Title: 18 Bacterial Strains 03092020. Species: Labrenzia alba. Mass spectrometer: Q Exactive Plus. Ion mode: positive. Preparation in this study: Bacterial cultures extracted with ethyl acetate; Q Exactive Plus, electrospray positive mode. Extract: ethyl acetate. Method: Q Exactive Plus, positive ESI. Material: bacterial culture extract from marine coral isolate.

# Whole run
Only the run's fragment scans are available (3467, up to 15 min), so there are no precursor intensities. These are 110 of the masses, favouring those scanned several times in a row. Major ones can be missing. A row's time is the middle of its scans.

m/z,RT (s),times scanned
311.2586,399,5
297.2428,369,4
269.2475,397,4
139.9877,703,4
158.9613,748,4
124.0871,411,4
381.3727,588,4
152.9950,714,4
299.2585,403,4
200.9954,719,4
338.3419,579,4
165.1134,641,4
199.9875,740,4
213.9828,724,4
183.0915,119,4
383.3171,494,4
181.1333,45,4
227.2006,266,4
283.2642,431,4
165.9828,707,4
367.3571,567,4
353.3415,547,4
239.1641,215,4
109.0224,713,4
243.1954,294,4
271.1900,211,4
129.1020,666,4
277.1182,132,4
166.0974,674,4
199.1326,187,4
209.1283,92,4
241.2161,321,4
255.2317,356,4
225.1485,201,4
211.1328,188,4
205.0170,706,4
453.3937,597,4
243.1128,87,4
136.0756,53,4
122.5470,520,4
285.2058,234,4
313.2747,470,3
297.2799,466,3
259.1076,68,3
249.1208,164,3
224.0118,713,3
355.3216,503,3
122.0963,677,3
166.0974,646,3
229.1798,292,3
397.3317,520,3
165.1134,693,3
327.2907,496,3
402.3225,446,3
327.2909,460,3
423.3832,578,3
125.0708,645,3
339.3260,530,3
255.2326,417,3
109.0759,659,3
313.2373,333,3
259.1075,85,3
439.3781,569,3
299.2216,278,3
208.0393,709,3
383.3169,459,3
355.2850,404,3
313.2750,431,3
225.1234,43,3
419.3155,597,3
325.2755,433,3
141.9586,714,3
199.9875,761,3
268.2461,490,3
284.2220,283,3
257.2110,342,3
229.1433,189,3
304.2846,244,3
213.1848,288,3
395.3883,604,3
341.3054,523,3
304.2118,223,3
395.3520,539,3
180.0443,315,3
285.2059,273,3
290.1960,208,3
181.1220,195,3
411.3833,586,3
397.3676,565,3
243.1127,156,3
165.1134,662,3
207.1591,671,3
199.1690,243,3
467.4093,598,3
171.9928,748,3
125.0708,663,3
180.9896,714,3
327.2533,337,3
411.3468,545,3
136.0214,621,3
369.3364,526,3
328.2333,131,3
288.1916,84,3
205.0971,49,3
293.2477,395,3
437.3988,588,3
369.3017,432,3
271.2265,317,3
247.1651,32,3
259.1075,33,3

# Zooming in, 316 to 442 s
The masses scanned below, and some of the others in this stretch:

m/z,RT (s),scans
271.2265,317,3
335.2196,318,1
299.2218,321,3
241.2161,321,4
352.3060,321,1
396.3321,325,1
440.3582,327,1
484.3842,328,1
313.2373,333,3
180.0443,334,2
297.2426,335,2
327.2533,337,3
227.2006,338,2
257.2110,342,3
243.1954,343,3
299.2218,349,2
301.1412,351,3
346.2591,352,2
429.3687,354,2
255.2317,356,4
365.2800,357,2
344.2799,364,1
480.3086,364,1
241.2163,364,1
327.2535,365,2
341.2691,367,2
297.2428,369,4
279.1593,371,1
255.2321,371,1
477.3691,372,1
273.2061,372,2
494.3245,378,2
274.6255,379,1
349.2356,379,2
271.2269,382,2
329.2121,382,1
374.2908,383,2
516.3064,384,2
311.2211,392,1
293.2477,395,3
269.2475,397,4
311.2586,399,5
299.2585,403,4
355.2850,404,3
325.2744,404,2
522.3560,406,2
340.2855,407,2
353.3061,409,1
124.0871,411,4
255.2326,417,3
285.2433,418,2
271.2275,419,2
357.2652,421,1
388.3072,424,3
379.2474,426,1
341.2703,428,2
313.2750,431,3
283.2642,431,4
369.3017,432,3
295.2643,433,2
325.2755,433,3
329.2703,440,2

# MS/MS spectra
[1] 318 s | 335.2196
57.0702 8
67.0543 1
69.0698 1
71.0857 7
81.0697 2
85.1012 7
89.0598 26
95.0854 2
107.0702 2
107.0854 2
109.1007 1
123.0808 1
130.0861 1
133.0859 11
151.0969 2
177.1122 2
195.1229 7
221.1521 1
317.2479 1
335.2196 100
Ion formula probably C18H32NaO4+. (p = 0.51).
Peak assignments:
- m/z 57.0702 C4H9+
- m/z 67.0543 C5H7+
- m/z 69.0698 C5H9+
- m/z 71.0857 C5H11+
- m/z 81.0697 C6H9+
- m/z 85.1012 C6H13+
- m/z 95.0854 C7H11+
- m/z 107.0702 C4H11O3+
- m/z 107.0854 C8H11+
- m/z 109.1007 C8H13+
- m/z 151.0969 C6H15O4+
- m/z 335.2196 C18H32NaO4+ (precursor)

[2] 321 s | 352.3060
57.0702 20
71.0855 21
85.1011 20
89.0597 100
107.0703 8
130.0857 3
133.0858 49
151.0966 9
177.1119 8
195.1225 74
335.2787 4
[M+NH4]+ of C18H38O5; a weak lead is 2-[2-[2-(2-decoxyethoxy)ethoxy]ethoxy]ethanol, CCCCCCCCCCOCCOCCOCCOCCO or something close to it. (p = 0.58). Class: Organooxygen compounds.
Peak assignments:
- m/z 57.0702 C4H9+
- m/z 71.0855 C5H11+
- m/z 85.1011 C6H13+
- m/z 107.0703 C4H11O3+
- m/z 151.0966 C6H15O4+
- m/z 195.1225 C8H19O5+

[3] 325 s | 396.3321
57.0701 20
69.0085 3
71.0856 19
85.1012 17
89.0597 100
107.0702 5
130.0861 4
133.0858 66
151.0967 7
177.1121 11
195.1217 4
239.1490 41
[M+NH4]+ of C20H42O6; a weak lead is 2-[2-[2-[2-(2-decoxyethoxy)ethoxy]ethoxy]ethoxy]ethanol, CCCCCCCCCCOCCOCCOCCOCCOCCO or something close to it. (p = 0.51). Class: Organooxygen compounds.
Peak assignments:
- m/z 57.0701 C4H9+
- m/z 71.0856 C5H11+
- m/z 85.1012 C6H13+
- m/z 89.0597 C4H9O2+
- m/z 107.0702 C4H11O3+
- m/z 133.0858 C6H13O3+
- m/z 151.0967 C6H15O4+
- m/z 177.1121 C8H17O4+
- m/z 239.1490 C10H23O6+

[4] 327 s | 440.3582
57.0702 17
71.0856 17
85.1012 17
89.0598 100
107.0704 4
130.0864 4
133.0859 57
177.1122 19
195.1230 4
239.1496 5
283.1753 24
[M+NH4]+ of C22H46O7; a weak lead is CCCCCCCCCCOCCOCCOCCOCCOCCOCCO or something close to it. (p = 0.63). Class: Organooxygen compounds.
Peak assignments:
- m/z 57.0702 C4H9+
- m/z 71.0856 C5H11+
- m/z 85.1012 C6H13+
- m/z 89.0598 C4H9O2+
- m/z 133.0859 C6H13O3+
- m/z 177.1122 C8H17O4+
- m/z 239.1496 C10H23O6+
- m/z 283.1753 C12H27O7+

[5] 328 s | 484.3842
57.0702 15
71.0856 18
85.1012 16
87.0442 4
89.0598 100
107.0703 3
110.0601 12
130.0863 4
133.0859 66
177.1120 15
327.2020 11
[M+NH4]+ of C24H50O8; a weak lead is CCCCCCCCCCOCCOCCOCCOCCOCCOCCOCCO or something close to it. (p = 0.67). Class: Organooxygen compounds.
Peak assignments:
- m/z 57.0702 C4H9+
- m/z 71.0856 C5H11+
- m/z 85.1012 C6H13+
- m/z 89.0598 C4H9O2+
- m/z 133.0859 C6H13O3+
- m/z 177.1120 C8H17O4+
- m/z 327.2020 C14H31O8+

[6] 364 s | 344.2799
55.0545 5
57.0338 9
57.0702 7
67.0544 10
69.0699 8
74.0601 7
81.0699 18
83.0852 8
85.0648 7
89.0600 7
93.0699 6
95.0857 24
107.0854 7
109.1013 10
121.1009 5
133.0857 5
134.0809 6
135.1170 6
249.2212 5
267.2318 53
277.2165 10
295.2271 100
Composition C19H38NO4+; not identified further. (p = 1.00). Class: Fatty Acyls.
Peak assignments:
- m/z 55.0545 C4H7+
- m/z 57.0338 C3H5O+
- m/z 57.0702 C4H9+
- m/z 67.0544 C5H7+
- m/z 69.0699 C5H9+
- m/z 81.0699 C6H9+
- m/z 83.0852 C6H11+
- m/z 85.0648 C5H9O+
- m/z 93.0699 C7H9+
- m/z 95.0857 C7H11+
- m/z 107.0854 C8H11+
- m/z 109.1013 C8H13+
- m/z 121.1009 C9H13+
- m/z 135.1170 C10H15+
- m/z 249.2212 C17H29O+
- m/z 267.2318 C17H31O2+
- m/z 277.2165 C18H29O2+
- m/z 295.2271 C18H31O3+

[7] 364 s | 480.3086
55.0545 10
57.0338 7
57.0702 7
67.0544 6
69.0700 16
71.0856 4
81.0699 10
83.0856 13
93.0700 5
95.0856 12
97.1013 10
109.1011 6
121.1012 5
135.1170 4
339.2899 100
lysophosphatidylethanolamine; LPE 18:1; C23H46NO7P; [M+H]+. The chain is known only by its carbons and double bonds.
Peak assignments:
- m/z 55.0545 C4H7+
- m/z 57.0338 C3H5O+
- m/z 57.0702 C4H9+
- m/z 67.0544 C5H7+
- m/z 69.0700 C5H9+
- m/z 71.0856 C5H11+
- m/z 81.0699 C6H9+
- m/z 83.0856 C6H11+
- m/z 93.0700 C7H9+
- m/z 95.0856 C7H11+
- m/z 97.1013 C7H13+
- m/z 109.1011 C8H13+
- m/z 121.1012 C9H13+
- m/z 135.1170 C10H15+
- m/z 339.2899 C21H39O3+

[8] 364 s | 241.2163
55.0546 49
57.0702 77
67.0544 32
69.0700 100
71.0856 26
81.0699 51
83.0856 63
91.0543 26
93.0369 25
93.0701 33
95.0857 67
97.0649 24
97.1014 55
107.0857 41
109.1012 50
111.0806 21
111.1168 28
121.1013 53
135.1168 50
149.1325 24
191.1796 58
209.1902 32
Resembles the [M+H]+ spectrum of FA 14:1 (m/z 227.2006); the precursor differs by +CH2. Formula C15H28O2, [M+H]+. Reads as one more CH2 (methylated form or homolog). The scaffold is a hypothesis.
Peak assignments:
- m/z 55.0546 C4H7+
- m/z 57.0702 C4H9+
- m/z 67.0544 C5H7+
- m/z 69.0700 C5H9+
- m/z 71.0856 C5H11+
- m/z 81.0699 C6H9+
- m/z 83.0856 C6H11+
- m/z 93.0701 C7H9+
- m/z 95.0857 C7H11+
- m/z 97.0649 C6H9O+
- m/z 97.1014 C7H13+
- m/z 107.0857 C8H11+
- m/z 109.1012 C8H13+
- m/z 111.0806 C7H11O+
- m/z 111.1168 C8H15+
- m/z 121.1013 C9H13+
- m/z 191.1796 C14H23+
- m/z 209.1902 C14H25O+

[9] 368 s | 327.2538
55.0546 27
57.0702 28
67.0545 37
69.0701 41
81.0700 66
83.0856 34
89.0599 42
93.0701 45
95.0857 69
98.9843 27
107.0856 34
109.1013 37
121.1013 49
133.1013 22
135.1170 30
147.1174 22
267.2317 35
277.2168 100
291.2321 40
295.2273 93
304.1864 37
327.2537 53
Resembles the [M+H-H2O]+ spectrum of FA 18:1;O methyl ester (m/z 295.2632); the precursor differs by +O2. Ion formula C19H35O4+. The formula is firmer than the structure.
Peak assignments:
- m/z 55.0546 C4H7+
- m/z 57.0702 C4H9+
- m/z 67.0545 C5H7+
- m/z 69.0701 C5H9+
- m/z 81.0700 C6H9+
- m/z 83.0856 C6H11+
- m/z 93.0701 C7H9+
- m/z 95.0857 C7H11+
- m/z 107.0856 C8H11+
- m/z 109.1013 C8H13+
- m/z 121.1013 C9H13+
- m/z 133.1013 C10H13+
- m/z 135.1170 C10H15+
- m/z 147.1174 C11H15+
- m/z 277.2168 C18H29O2+
- m/z 295.2273 C18H31O3+
- m/z 327.2537 C19H35O4+ (precursor)

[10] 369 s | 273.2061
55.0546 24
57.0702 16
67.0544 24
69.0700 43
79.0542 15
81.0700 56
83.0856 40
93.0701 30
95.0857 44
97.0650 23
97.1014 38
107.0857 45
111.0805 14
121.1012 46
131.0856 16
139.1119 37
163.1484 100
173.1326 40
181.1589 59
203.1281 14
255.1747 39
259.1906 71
Likely formula C15H28O4 ([M+H]+, ion C15H29O4+). (p = 0.97). Class: Fatty Acyls.
Peak assignments:
- m/z 55.0546 C4H7+
- m/z 57.0702 C4H9+
- m/z 67.0544 C5H7+
- m/z 69.0700 C5H9+
- m/z 79.0542 C6H7+
- m/z 81.0700 C6H9+
- m/z 83.0856 C6H11+
- m/z 93.0701 C7H9+
- m/z 95.0857 C7H11+
- m/z 97.0650 C6H9O+
- m/z 97.1014 C7H13+
- m/z 107.0857 C8H11+
- m/z 111.0805 C7H11O+
- m/z 121.1012 C9H13+
- m/z 131.0856 C10H11+
- m/z 139.1119 C9H15O+
- m/z 163.1484 C12H19+
- m/z 173.1326 C13H17+
- m/z 181.1589 C12H21O+
- m/z 203.1281 C10H19O4+
- m/z 259.1906 C14H27O4+
Possible structures for C15H28O4 [M+H]+ (probability):
- 0.15 Dimethyl brassylate, COC(=O)CCCCCCCCCCCC(=O)OC
- 0.85 other

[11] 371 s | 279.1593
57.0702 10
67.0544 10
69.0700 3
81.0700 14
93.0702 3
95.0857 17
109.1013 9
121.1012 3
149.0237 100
[M+H]+ of C16H22O4. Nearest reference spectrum Dibutyl phthalate, CCCCOC(=O)c1ccccc1C(=O)OCCCC; the fit is partial, so an isomer is as likely. Belongs to Benzenoids / Benzene and substituted derivatives.
Peak assignments:
- m/z 57.0702 C4H9+
- m/z 67.0544 C5H7+
- m/z 69.0700 C5H9+
- m/z 81.0700 C6H9+
- m/z 95.0857 C7H11+
- m/z 109.1013 C8H13+
- m/z 121.1012 C9H13+
- m/z 149.0237 C8H5O3+

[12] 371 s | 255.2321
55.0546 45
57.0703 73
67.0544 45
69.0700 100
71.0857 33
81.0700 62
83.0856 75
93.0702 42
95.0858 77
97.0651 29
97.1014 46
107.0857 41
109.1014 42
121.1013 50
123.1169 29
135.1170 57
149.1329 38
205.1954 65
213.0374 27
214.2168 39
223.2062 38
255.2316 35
Composition C16H31O2+; not identified further. (p = 1.00). Class: Fatty Acyls.
Peak assignments:
- m/z 55.0546 C4H7+
- m/z 57.0703 C4H9+
- m/z 67.0544 C5H7+
- m/z 69.0700 C5H9+
- m/z 71.0857 C5H11+
- m/z 81.0700 C6H9+
- m/z 83.0856 C6H11+
- m/z 93.0702 C7H9+
- m/z 95.0858 C7H11+
- m/z 97.0651 C6H9O+
- m/z 97.1014 C7H13+
- m/z 107.0857 C8H11+
- m/z 109.1014 C8H13+
- m/z 121.1013 C9H13+
- m/z 123.1169 C9H15+
- m/z 135.1170 C10H15+
- m/z 205.1954 C15H25+
- m/z 223.2062 C15H27O+
- m/z 255.2316 C16H31O2+ (precursor)

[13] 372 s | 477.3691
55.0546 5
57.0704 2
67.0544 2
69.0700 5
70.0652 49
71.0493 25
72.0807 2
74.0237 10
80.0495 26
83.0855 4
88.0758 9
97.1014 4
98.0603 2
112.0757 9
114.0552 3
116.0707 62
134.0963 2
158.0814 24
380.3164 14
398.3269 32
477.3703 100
Likely formula C28H49N2O4 ([M]+, ion C28H49N2O4+). (p = 0.85).
Peak assignments:
- m/z 55.0546 C4H7+
- m/z 69.0700 C5H9+
- m/z 70.0652 C4H8N+
- m/z 71.0493 C4H7O+
- m/z 74.0237 C2H4NO2+
- m/z 80.0495 C5H6N+
- m/z 83.0855 C6H11+
- m/z 88.0758 C4H10NO+
- m/z 97.1014 C7H13+
- m/z 112.0757 C6H10NO+
- m/z 114.0552 C5H8NO2+
- m/z 116.0707 C5H10NO2+
- m/z 158.0814 C7H12NO3+
- m/z 380.3164 C23H42NO3+
- m/z 398.3269 C23H44NO4+
- m/z 477.3703 C28H49N2O4+ (precursor)
Possible structures for C28H49N2O4 [M]+ (probability):
- 0.20 CCCCCCCCCCCCCCCC(O)CC(=O)NC(CCC[n+]1ccccc1)C(=O)O (in silico)
- 0.80 other

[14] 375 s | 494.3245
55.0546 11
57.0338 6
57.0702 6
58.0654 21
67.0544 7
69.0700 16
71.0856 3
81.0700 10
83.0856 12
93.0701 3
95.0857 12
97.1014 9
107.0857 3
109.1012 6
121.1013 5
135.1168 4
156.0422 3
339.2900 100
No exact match. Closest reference: LPE 18:1 ([M+H]+ 480.3085), shifted by +14.0157 (+CH2). That gives C24H48NO7P ([M+H]+). Most simply one more CH2 (methylated form or homolog), position undetermined. Treat the relationship as a lead only.
Peak assignments:
- m/z 55.0546 C4H7+
- m/z 57.0338 C3H5O+
- m/z 57.0702 C4H9+
- m/z 67.0544 C5H7+
- m/z 69.0700 C5H9+
- m/z 71.0856 C5H11+
- m/z 81.0700 C6H9+
- m/z 83.0856 C6H11+
- m/z 93.0701 C7H9+
- m/z 95.0857 C7H11+
- m/z 97.1014 C7H13+
- m/z 107.0857 C8H11+
- m/z 109.1012 C8H13+
- m/z 121.1013 C9H13+
- m/z 135.1168 C10H15+
- m/z 156.0422 C3H11NO4P+
- m/z 339.2900 C21H39O3+

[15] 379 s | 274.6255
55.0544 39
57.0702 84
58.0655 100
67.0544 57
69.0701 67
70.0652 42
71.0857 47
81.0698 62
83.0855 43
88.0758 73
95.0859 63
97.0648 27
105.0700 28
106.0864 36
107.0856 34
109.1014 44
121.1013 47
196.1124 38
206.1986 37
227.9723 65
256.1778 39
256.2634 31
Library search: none. No confident formula. Small ions: 71.0857 C5H11+, 70.0652 C4H8N+, 69.0701 C5H9+, 67.0544 C5H7+, 58.0655 C3H8N+, 57.0702 C4H9+, 55.0544 C4H7+. Possible markers: 70.0652 (proline immonium).

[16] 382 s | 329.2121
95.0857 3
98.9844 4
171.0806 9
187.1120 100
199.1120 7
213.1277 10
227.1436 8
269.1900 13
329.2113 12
[M+H]+ of C21H28O3; a weak lead is methyl 7-oxodehydroabietate, COC(=O)C1(C)CCCC2(C)c3ccc(C(C)C)cc3C(=O)CC12 or something close to it. (p = 0.51). Class: Prenol lipids.
Peak assignments:
- m/z 171.0806 C12H11O+
- m/z 187.1120 C13H15O+
- m/z 199.1120 C14H15O+
- m/z 213.1277 C15H17O+
- m/z 227.1436 C16H19O+
- m/z 269.1900 C19H25O+
- m/z 329.2113 C21H29O3+ (precursor)
Possible structures for C21H28O3 [M+H]+ (probability):
- 0.36 methyl 7-oxodehydroabietate, COC(=O)C1(C)CCCC2(C)c3ccc(C(C)C)cc3C(=O)CC12
- 0.06 COC(=O)C1(C)CCCC2(C)c3cc(O)c(C(C)C)cc3C=CC12
- 0.05 C=C(C)c1cc(O)cc2c1CCC1C(C)(C(=O)OC)CCCC21C
- 0.53 other

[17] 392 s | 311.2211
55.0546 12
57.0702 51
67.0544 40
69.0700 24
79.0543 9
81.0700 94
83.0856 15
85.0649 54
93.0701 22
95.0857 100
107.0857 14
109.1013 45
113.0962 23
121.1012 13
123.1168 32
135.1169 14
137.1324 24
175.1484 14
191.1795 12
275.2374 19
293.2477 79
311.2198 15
Ion formula probably C18H31O4+. (p = 0.60).
Peak assignments:
- m/z 55.0546 C4H7+
- m/z 57.0702 C4H9+
- m/z 67.0544 C5H7+
- m/z 69.0700 C5H9+
- m/z 79.0543 C6H7+
- m/z 81.0700 C6H9+
- m/z 83.0856 C6H11+
- m/z 85.0649 C5H9O+
- m/z 93.0701 C7H9+
- m/z 95.0857 C7H11+
- m/z 107.0857 C8H11+
- m/z 109.1013 C8H13+
- m/z 113.0962 C7H13O+
- m/z 121.1012 C9H13+
- m/z 123.1168 C9H15+
- m/z 135.1169 C10H15+
- m/z 137.1324 C10H17+
- m/z 175.1484 C13H19+
- m/z 191.1795 C14H23+
- m/z 311.2198 C18H31O4+ (precursor)

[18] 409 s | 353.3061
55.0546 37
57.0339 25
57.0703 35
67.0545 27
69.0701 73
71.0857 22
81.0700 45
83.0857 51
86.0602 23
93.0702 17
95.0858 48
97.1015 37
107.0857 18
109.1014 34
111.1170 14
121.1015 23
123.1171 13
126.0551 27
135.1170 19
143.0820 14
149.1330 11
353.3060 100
Likely the lipid MG 19:1 (C22H42O4, [M+H-H2O]+). (p = 0.85).
Peak assignments:
- m/z 55.0546 C4H7+
- m/z 57.0339 C3H5O+
- m/z 57.0703 C4H9+
- m/z 67.0545 C5H7+
- m/z 69.0701 C5H9+
- m/z 71.0857 C5H11+
- m/z 81.0700 C6H9+
- m/z 83.0857 C6H11+
- m/z 93.0702 C7H9+
- m/z 95.0858 C7H11+
- m/z 97.1015 C7H13+
- m/z 107.0857 C8H11+
- m/z 109.1014 C8H13+
- m/z 111.1170 C8H15+
- m/z 121.1015 C9H13+
- m/z 123.1171 C9H15+
- m/z 135.1170 C10H15+
- m/z 149.1330 C11H17+
- m/z 353.3060 C22H41O3+ (precursor)

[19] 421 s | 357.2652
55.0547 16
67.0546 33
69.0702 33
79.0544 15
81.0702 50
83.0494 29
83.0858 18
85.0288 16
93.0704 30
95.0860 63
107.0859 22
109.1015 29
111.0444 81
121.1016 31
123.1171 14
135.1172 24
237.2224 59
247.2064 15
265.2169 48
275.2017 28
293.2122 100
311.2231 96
Likely formula C20H36O5 ([M+H]+, ion C20H37O5+). (p = 0.93).
Peak assignments:
- m/z 55.0547 C4H7+
- m/z 67.0546 C5H7+
- m/z 69.0702 C5H9+
- m/z 79.0544 C6H7+
- m/z 81.0702 C6H9+
- m/z 83.0494 C5H7O+
- m/z 83.0858 C6H11+
- m/z 85.0288 C4H5O2+
- m/z 93.0704 C7H9+
- m/z 95.0860 C7H11+
- m/z 107.0859 C8H11+
- m/z 109.1015 C8H13+
- m/z 111.0444 C6H7O2+
- m/z 121.1016 C9H13+
- m/z 123.1171 C9H15+
- m/z 135.1172 C10H15+
- m/z 237.2224 C16H29O+
- m/z 247.2064 C17H27O+
- m/z 265.2169 C17H29O2+
- m/z 275.2017 C18H27O2+
- m/z 293.2122 C18H29O3+
- m/z 311.2231 C18H31O4+

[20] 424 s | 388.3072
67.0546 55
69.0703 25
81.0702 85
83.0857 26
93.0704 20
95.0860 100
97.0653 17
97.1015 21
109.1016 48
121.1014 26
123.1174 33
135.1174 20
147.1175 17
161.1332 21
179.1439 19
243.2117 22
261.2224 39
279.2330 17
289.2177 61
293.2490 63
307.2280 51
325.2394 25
Likely formula C21H38O5 ([M+NH4]+, ion C21H42NO5+). (p = 0.96).
Peak assignments:
- m/z 67.0546 C5H7+
- m/z 69.0703 C5H9+
- m/z 81.0702 C6H9+
- m/z 83.0857 C6H11+
- m/z 93.0704 C7H9+
- m/z 95.0860 C7H11+
- m/z 97.0653 C6H9O+
- m/z 97.1015 C7H13+
- m/z 109.1016 C8H13+
- m/z 121.1014 C9H13+
- m/z 123.1174 C9H15+
- m/z 135.1174 C10H15+
- m/z 147.1175 C11H15+
- m/z 161.1332 C12H17+
- m/z 179.1439 C12H19O+
- m/z 243.2117 C18H27+
- m/z 261.2224 C18H29O+
- m/z 279.2330 C18H31O2+
- m/z 289.2177 C19H29O2+
- m/z 293.2490 C19H33O2+
- m/z 307.2280 C19H31O3+

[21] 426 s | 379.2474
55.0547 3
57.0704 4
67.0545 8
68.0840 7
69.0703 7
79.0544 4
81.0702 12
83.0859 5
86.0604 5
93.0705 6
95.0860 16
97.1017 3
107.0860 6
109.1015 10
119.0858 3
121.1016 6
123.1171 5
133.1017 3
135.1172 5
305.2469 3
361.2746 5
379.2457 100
Appears at about the same time as scan 19, and the two masses fit one molecule, C20H36O5, as [M+H]+ there and [M+Na]+ here. Without that clue: Composition C22H35O5+; not identified further. (p = 1.00).
Peak assignments:
- m/z 55.0547 C4H7+
- m/z 57.0704 C4H9+
- m/z 67.0545 C5H7+
- m/z 69.0703 C5H9+
- m/z 79.0544 C6H7+
- m/z 81.0702 C6H9+
- m/z 83.0859 C6H11+
- m/z 93.0705 C7H9+
- m/z 95.0860 C7H11+
- m/z 97.1017 C7H13+
- m/z 107.0860 C8H11+
- m/z 109.1015 C8H13+
- m/z 119.0858 C9H11+
- m/z 121.1016 C9H13+
- m/z 123.1171 C9H15+
- m/z 133.1017 C10H13+
- m/z 135.1172 C10H15+
- m/z 305.2469 C20H33O2+
- m/z 379.2457 C22H35O5+ (precursor)

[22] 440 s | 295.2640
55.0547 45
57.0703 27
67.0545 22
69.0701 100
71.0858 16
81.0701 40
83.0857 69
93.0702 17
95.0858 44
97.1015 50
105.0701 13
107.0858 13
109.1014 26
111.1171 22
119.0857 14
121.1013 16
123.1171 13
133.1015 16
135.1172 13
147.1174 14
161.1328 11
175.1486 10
Tentatively the lipid FA 18:1;O methyl ester (C19H36O3, [M+H-H2O]+). (p = 0.64).
Peak assignments:
- m/z 55.0547 C4H7+
- m/z 57.0703 C4H9+
- m/z 67.0545 C5H7+
- m/z 69.0701 C5H9+
- m/z 71.0858 C5H11+
- m/z 81.0701 C6H9+
- m/z 83.0857 C6H11+
- m/z 93.0702 C7H9+
- m/z 95.0858 C7H11+
- m/z 97.1015 C7H13+
- m/z 105.0701 C8H9+
- m/z 107.0858 C8H11+
- m/z 109.1014 C8H13+
- m/z 111.1171 C8H15+
- m/z 119.0857 C9H11+
- m/z 121.1013 C9H13+
- m/z 123.1171 C9H15+
- m/z 133.1015 C10H13+
- m/z 135.1172 C10H15+
- m/z 147.1174 C11H15+
- m/z 161.1328 C12H17+

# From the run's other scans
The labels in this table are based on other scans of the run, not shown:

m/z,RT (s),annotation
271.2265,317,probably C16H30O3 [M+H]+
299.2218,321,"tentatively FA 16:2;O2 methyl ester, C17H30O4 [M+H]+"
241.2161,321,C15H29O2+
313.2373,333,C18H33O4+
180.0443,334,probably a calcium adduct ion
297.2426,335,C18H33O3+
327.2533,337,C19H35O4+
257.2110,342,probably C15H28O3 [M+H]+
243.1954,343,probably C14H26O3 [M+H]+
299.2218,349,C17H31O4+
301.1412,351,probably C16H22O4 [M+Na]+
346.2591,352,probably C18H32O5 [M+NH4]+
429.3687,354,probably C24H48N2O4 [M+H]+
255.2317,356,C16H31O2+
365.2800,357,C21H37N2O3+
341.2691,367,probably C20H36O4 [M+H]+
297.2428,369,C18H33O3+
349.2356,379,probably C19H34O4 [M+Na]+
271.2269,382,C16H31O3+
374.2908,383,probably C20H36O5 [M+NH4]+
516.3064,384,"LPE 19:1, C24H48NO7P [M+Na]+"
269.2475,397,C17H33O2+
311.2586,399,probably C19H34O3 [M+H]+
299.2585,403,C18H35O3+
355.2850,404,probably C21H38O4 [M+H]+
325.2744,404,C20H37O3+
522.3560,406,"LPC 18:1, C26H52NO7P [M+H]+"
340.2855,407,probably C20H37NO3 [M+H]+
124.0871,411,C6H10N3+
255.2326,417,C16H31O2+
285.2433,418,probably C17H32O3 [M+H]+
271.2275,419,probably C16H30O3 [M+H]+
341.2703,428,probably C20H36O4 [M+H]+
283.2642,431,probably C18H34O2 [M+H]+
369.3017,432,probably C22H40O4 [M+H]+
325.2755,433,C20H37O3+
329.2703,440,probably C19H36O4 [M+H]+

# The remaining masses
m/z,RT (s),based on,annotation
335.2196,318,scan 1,tentatively C18H32NaO4+
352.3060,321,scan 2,"tentatively 2-[2-[2-(2-decoxyethoxy)ethoxy]ethoxy]ethanol or an isomer, C18H38O5 [M+NH4]+, usually a lab contaminant"
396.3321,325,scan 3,"tentatively 2-[2-[2-[2-(2-decoxyethoxy)ethoxy]ethoxy]ethoxy]ethanol or an isomer, C20H42O6 [M+NH4]+, usually a lab contaminant"
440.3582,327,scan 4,"tentatively CCCCCCCCCCOCCOCCOCCOCCOCCOCCO or an isomer, C22H46O7 [M+NH4]+, usually a lab contaminant"
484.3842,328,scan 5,"tentatively CCCCCCCCCCOCCOCCOCCOCCOCCOCCOCCO or an isomer, C24H50O8 [M+NH4]+, usually a lab contaminant"
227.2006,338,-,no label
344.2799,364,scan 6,C19H38NO4+
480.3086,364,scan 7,"LPE 18:1, C23H46NO7P [M+H]+"
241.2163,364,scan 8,probably C15H28O2 [M+H]+
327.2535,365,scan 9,C19H35O4+
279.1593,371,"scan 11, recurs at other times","tentatively Dibutyl phthalate or an isomer, C16H22O4 [M+H]+, usually a lab contaminant (perhaps background, or a peak's tail)"
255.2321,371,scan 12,C16H31O2+
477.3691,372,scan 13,probably C28H49N2O4 [M]+
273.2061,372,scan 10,probably C15H28O4 [M+H]+
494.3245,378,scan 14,probably C24H48NO7P [M+H]+
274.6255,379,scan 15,no label
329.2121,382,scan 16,"tentatively methyl 7-oxodehydroabietate or an isomer, C21H28O3 [M+H]+"
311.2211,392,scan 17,tentatively C18H31O4+
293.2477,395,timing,probably [M+H-H2O]+ of the molecule that gives 311.2586 (C19H34O3)
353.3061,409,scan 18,"likely MG 19:1, C22H42O4 [M+H-H2O]+"
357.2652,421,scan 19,probably C20H36O5 [M+H]+
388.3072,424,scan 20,probably C21H38O5 [M+NH4]+
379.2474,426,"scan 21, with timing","C22H35O5+, though it may just be [M+Na]+ of the molecule that gives 357.2652 (C20H36O5)"
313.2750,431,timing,probably [M+H]+ of the molecule that gives 295.2643 (tentatively FA 18:1;O methyl ester)
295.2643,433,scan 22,"tentatively FA 18:1;O methyl ester, C19H36O3 [M+H-H2O]+"

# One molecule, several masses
- At 399 s, 2 masses probably come from one molecule, C19H34O3: 311.2586 [M+H]+ and 293.2477 [M+H-H2O]+.
- At 433 s, 2 masses probably come from one molecule, tentatively FA 18:1;O methyl ester (C19H36O3): 295.2643 [M+H-H2O]+ and 313.2750 [M+H]+.